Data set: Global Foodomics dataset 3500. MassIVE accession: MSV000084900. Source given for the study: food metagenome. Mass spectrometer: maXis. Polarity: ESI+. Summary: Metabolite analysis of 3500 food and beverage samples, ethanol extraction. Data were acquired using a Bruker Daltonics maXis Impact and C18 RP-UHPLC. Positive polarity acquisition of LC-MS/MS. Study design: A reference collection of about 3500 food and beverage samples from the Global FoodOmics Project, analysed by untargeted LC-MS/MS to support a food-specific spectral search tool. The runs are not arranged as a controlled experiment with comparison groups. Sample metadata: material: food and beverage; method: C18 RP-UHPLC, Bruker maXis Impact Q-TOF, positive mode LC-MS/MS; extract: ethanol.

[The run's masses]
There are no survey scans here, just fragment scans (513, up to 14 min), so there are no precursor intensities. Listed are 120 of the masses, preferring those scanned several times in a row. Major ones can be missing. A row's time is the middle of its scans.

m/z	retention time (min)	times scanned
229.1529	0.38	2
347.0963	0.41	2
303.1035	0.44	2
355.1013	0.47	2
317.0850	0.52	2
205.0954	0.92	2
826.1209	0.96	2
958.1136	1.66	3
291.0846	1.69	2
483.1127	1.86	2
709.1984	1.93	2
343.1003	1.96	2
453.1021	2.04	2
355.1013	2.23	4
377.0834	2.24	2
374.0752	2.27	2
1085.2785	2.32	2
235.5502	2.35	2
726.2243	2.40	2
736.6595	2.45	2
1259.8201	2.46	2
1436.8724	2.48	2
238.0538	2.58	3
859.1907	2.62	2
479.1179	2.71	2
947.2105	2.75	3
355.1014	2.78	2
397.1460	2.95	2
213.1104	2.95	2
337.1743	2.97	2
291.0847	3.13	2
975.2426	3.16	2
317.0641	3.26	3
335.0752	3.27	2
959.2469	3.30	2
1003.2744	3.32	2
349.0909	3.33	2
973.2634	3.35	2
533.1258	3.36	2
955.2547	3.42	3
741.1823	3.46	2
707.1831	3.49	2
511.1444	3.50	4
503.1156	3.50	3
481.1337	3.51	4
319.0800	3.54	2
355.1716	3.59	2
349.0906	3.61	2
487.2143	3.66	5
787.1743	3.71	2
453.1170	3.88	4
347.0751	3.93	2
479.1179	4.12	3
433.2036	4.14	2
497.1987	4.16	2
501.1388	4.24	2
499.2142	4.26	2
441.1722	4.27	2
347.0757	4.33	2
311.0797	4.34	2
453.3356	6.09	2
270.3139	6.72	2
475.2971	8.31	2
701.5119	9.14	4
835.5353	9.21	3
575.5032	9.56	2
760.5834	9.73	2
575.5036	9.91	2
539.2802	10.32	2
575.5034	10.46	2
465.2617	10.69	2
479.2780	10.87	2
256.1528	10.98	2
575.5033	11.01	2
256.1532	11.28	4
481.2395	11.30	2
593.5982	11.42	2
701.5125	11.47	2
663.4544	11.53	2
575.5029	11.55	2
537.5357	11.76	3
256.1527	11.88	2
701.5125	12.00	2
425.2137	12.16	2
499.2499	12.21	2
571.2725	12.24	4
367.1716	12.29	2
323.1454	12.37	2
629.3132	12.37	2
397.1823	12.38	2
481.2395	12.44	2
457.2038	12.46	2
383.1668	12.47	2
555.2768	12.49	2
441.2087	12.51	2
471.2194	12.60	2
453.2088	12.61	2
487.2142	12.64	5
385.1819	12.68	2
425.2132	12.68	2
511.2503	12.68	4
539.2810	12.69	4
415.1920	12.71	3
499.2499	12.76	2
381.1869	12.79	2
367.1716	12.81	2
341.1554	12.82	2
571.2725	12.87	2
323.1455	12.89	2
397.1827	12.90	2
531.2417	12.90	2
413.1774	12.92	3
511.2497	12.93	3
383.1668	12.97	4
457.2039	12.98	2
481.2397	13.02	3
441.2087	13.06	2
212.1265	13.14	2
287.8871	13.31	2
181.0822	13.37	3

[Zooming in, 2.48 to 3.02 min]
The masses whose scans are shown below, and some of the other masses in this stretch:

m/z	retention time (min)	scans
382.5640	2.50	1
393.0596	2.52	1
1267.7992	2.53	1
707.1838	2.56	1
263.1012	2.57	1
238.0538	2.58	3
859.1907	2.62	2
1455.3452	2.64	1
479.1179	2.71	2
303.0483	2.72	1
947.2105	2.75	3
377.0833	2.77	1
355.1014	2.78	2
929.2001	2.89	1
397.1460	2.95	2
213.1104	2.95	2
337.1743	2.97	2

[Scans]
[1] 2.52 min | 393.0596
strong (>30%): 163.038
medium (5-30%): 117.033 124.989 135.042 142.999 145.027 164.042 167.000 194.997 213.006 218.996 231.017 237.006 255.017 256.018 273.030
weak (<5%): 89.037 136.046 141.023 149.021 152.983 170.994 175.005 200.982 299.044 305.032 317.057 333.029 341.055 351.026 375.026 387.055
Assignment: Best ion formula, uncertain: C16H18KO9+.
Fragment ions: 117.033 = C8H5O+ | 135.042 = C8H7O2+ | 145.027 = C9H5O2+ | 149.021 = C8H5O3+ | 163.038 = C9H7O3+ | 231.017 = C14H8KO+

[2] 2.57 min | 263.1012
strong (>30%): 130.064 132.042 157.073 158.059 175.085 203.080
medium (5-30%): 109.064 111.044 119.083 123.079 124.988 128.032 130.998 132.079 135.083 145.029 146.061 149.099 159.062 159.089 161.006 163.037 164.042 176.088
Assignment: Ion C13H15N2O4+, likely [M+H]+ of C13H14N2O4; structure open.
Fragment ions: 109.064 = C7H9O+ | 111.044 = C6H7O2+ | 119.083 = C9H11+ | 123.079 = C8H11O+ | 128.032 = C5H6NO3+ | 130.064 = C9H8N+ | 132.042 = C8H6NO+ | 132.079 = C9H10N+ | 157.073 = C10H9N2+ | 158.059 = C10H8NO+ | 159.089 = C10H11N2+ | 163.037 = C9H7O3+ | 175.085 = C10H11N2O+ (loss of C3H4O3) | 203.080 = C11H11N2O2+ (loss of C2H4O2)
Candidates for C13H14N2O4 [M+H]+, with the chance of each: CC(=O)N1C(C(=O)O)CC2(O)c3ccccc3NC12, p=0.33 | 2-acetamido-3-(2-oxo-1,3-dihydroindol-3-yl)propanoic acid, CC(=O)NC(CC1C(=O)Nc2ccccc21)C(=O)O, p=0.03 | CC(=O)N1c2ccccc2C2(O)CC(C(=O)O)NC12 (in silico), p=0.03 | something else, p=0.61

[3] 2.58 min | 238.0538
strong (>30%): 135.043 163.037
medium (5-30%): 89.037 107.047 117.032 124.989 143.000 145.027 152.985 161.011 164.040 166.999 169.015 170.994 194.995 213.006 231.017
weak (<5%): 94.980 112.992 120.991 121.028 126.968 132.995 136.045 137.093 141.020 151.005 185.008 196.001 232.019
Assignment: Reads as calcium adduct ion (CaC7H18O4S+).

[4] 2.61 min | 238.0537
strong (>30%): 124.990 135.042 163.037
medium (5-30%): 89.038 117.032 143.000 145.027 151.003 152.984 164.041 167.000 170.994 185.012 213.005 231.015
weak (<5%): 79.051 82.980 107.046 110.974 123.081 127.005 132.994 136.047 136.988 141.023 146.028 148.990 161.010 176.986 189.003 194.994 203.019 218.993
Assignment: Reads as calcium adduct ion (CaC7H18O4S+).

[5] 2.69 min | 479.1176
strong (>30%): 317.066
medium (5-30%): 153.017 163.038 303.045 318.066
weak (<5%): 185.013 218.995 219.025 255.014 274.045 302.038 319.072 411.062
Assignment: The ion is C22H23O12+.

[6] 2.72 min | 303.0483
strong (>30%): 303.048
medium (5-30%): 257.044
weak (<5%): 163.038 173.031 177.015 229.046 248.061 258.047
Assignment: The ion is C15H11O7+.
Fragment ions: 163.038 = C9H7O3+ | 177.015 = C9H5O4+ | 229.046 = C13H9O4+ (loss of C2H2O3) | 257.044 = C14H9O5+ (loss of CH2O2) | 303.048 = C15H11O7+ precursor

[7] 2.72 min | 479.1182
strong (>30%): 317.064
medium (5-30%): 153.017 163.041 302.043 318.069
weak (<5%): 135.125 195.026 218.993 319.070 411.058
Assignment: The ion is C22H23O12+. Likely class: Flavonoids.
Fragment ions: 153.017 = C7H5O4+ | 317.064 = C16H13O7+

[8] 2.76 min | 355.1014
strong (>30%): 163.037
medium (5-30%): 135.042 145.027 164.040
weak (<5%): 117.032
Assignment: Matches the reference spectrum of Chlorogenic Acid. Formula C16H18O9, ion [M+H]+, structure O=C(C=Cc1ccc(O)c(O)c1)OC1CC(O)(C(=O)O)CC(O)C1O. Ambiguous: Cryptochlorogenic acid (O=C(C=Cc1ccc(O)c(O)c1)OC1C(O)CC(O)(C(=O)O)CC1O) fits too. Belongs to Organic oxygen compounds > Organooxygen compounds.
Fragment ions: 117.032 = C8H5O+ | 135.042 = C8H7O2+ | 145.027 = C9H5O2+ | 163.037 = C9H7O3+

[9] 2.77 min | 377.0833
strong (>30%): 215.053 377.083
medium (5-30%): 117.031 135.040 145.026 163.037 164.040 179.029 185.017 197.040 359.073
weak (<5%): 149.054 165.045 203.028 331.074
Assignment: Appears at about the same time as scan 8, and the two masses fit one molecule, C16H18O9, as [M+H]+ there and [M+Na]+ here. [M+Na]+ of C16H18O9, probably Chlorogenic Acid, O=C(C=Cc1ccc(O)c(O)c1)OC1CC(O)(C(=O)O)CC(O)C1O. Likely class: Organooxygen compounds.
Fragment ions: 117.031 = C6H6NaO+ | 135.040 = C6H8NaO2+ | 149.054 = C7H10NaO2+ | 163.037 = C9H7O3+ caffeoyl acylium | 179.029 = C7H8NaO4+ | 197.040 = C7H10NaO5+ | 203.028 = C9H8NaO4+ | 215.053 = C9H11O6+ | 331.074 = C15H16NaO7+ (loss of CH2O2) | 377.083 = C16H18NaO9+ precursor
Candidates for C16H18O9 [M+Na]+, with the chance of each: Chlorogenic Acid, O=C(C=Cc1ccc(O)c(O)c1)OC1CC(O)(C(=O)O)CC(O)C1O, p=0.72 | Cryptochlorogenic acid, O=C(C=Cc1ccc(O)c(O)c1)OC1C(O)CC(O)(C(=O)O)CC1O, p=0.05 | 1-Caffeoylquinic acid, O=C(C=Cc1ccc(O)c(O)c1)OC1(C(=O)O)CC(O)C(O)C(O)C1, p=0.03 | something else, p=0.20

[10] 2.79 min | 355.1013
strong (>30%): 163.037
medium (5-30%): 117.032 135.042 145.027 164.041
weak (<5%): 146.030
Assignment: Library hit: Chlorogenic Acid; C16H18O9; [M+H]+; O=C(C=Cc1ccc(O)c(O)c1)OC1CC(O)(C(=O)O)CC(O)C1O. Ambiguous: Cryptochlorogenic acid (O=C(C=Cc1ccc(O)c(O)c1)OC1C(O)CC(O)(C(=O)O)CC1O) fits too. Class: Organic oxygen compounds > Organooxygen compounds.
Fragment ions: 117.032 = C8H5O+ | 135.042 = C8H7O2+ | 145.027 = C9H5O2+ | 163.037 = C9H7O3+

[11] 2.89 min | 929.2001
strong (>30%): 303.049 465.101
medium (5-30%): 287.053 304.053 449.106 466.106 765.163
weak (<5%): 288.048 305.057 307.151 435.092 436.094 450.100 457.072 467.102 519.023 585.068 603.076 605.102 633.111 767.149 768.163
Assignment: The ion is C42H41O24+. Likely class: Flavonoids.
Fragment ions: 287.053 = C15H11O6+ | 303.049 = C15H11O7+

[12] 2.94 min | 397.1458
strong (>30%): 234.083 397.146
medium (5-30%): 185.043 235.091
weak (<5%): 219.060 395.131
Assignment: [M+Na]+ of C17H26O9; a weak lead is Dihydrosyringin, COc1cc(CCCO)cc(OC)c1OC1OC(CO)C(O)C(O)C1O or something close to it. Likely class: Organooxygen compounds.
Fragment ions: 185.043 = C8H9O5+ | 219.060 = C10H12NaO4+ | 235.091 = C11H16NaO4+ | 397.146 = C17H26NaO9+ precursor

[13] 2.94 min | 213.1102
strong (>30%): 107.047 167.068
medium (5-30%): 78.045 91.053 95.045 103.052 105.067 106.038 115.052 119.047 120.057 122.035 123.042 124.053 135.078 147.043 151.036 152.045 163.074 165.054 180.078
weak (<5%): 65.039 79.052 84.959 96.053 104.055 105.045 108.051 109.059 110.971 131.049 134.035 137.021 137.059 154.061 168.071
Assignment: Ion C11H17O4+, likely [M+H]+ of C11H16O4; structure open. Likely class: Phenols.
Fragment ions: 79.052 = C6H7+ | 91.053 = C7H7+ | 103.052 = C8H7+ | 105.067 = C8H9+ | 107.047 = C7H7O+ | 115.052 = C9H7+ | 119.047 = C8H7O+ | 135.078 = C9H11O+ (loss of C2H6O3) | 147.043 = C9H7O2+ | 163.074 = C10H11O2+ | 167.068 = C9H11O3+ (loss of C2H6O)

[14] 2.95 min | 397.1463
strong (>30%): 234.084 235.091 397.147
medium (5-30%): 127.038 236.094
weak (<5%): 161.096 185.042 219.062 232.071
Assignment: Precursor loses C6H10O5 to 235.091.

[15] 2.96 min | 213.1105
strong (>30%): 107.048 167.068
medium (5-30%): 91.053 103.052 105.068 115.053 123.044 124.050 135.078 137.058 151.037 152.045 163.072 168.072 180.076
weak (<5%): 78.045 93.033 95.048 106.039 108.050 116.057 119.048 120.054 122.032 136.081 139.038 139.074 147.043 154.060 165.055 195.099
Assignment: Ion C11H17O4+, likely [M+H]+ of C11H16O4; structure open. Likely class: Phenols.
Fragment ions: 91.053 = C7H7+ | 103.052 = C8H7+ | 105.068 = C8H9+ | 107.048 = C7H7O+ | 115.053 = C9H7+ | 135.078 = C9H11O+ (loss of C2H6O3) | 137.058 = C8H9O2+ (loss of C3H8O2) | 147.043 = C9H7O2+ | 151.037 = C8H7O3+ | 167.068 = C9H11O3+ (loss of C2H6O)

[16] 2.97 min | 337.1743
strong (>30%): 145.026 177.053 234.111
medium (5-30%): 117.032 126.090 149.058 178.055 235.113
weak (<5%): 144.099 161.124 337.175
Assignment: Ion C17H25N2O5+, likely [M+H]+ of C17H24N2O5; structure open.
Fragment ions: 117.032 = C8H5O+ | 126.090 = C7H12NO+ | 145.026 = C9H5O2+ | 149.058 = C9H9O2+ | 177.053 = C10H9O3+ | 234.111 = C13H16NO3+ | 337.175 = C17H25N2O5+ precursor
Candidates for C17H24N2O5 [M+H]+, with the chance of each: COc1cc(C=CC(=O)NCCCNCCCC(=O)O)ccc1O (in silico), p=0.21 | something else, p=0.79

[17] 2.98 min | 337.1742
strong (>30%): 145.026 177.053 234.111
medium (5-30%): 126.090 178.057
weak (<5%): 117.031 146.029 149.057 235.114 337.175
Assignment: Ion C17H25N2O5+, likely [M+H]+ of C17H24N2O5; structure open.
Fragment ions: 126.090 = C7H12NO+ | 145.026 = C9H5O2+ | 177.053 = C10H9O3+ | 234.111 = C13H16NO3+ | 337.175 = C17H25N2O5+ precursor
Candidates for C17H24N2O5 [M+H]+, with the chance of each: COc1cc(C=CC(=O)NCCCNCCCC(=O)O)ccc1O (in silico), p=0.21 | something else, p=0.79

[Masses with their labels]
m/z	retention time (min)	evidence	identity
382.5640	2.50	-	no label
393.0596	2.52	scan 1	tentatively C16H18KO9+
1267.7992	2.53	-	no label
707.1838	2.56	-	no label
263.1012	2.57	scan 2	probably C13H14N2O4 [M+H]+
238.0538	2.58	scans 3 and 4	probably a calcium adduct ion
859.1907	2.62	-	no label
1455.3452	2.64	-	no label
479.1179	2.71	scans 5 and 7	probably C22H23O12+
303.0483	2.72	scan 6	C15H11O7+
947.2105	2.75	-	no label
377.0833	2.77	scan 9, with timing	probably [M+Na]+ of the molecule that gives 355.1014 (putatively Chlorogenic Acid or an isomer)
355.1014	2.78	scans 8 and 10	putatively Chlorogenic Acid or an isomer, C16H18O9 [M+H]+
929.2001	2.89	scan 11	C42H41O24+
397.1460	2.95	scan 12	tentatively Dihydrosyringin or an isomer, C17H26O9 [M+Na]+
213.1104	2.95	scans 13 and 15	probably C11H16O4 [M+H]+
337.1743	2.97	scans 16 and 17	probably C17H24N2O5 [M+H]+

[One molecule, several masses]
- At 2.78 min, 2 masses probably come from one molecule, putatively Chlorogenic Acid or an isomer (C16H18O9): 355.1014 [M+H]+ and 377.0833 [M+Na]+.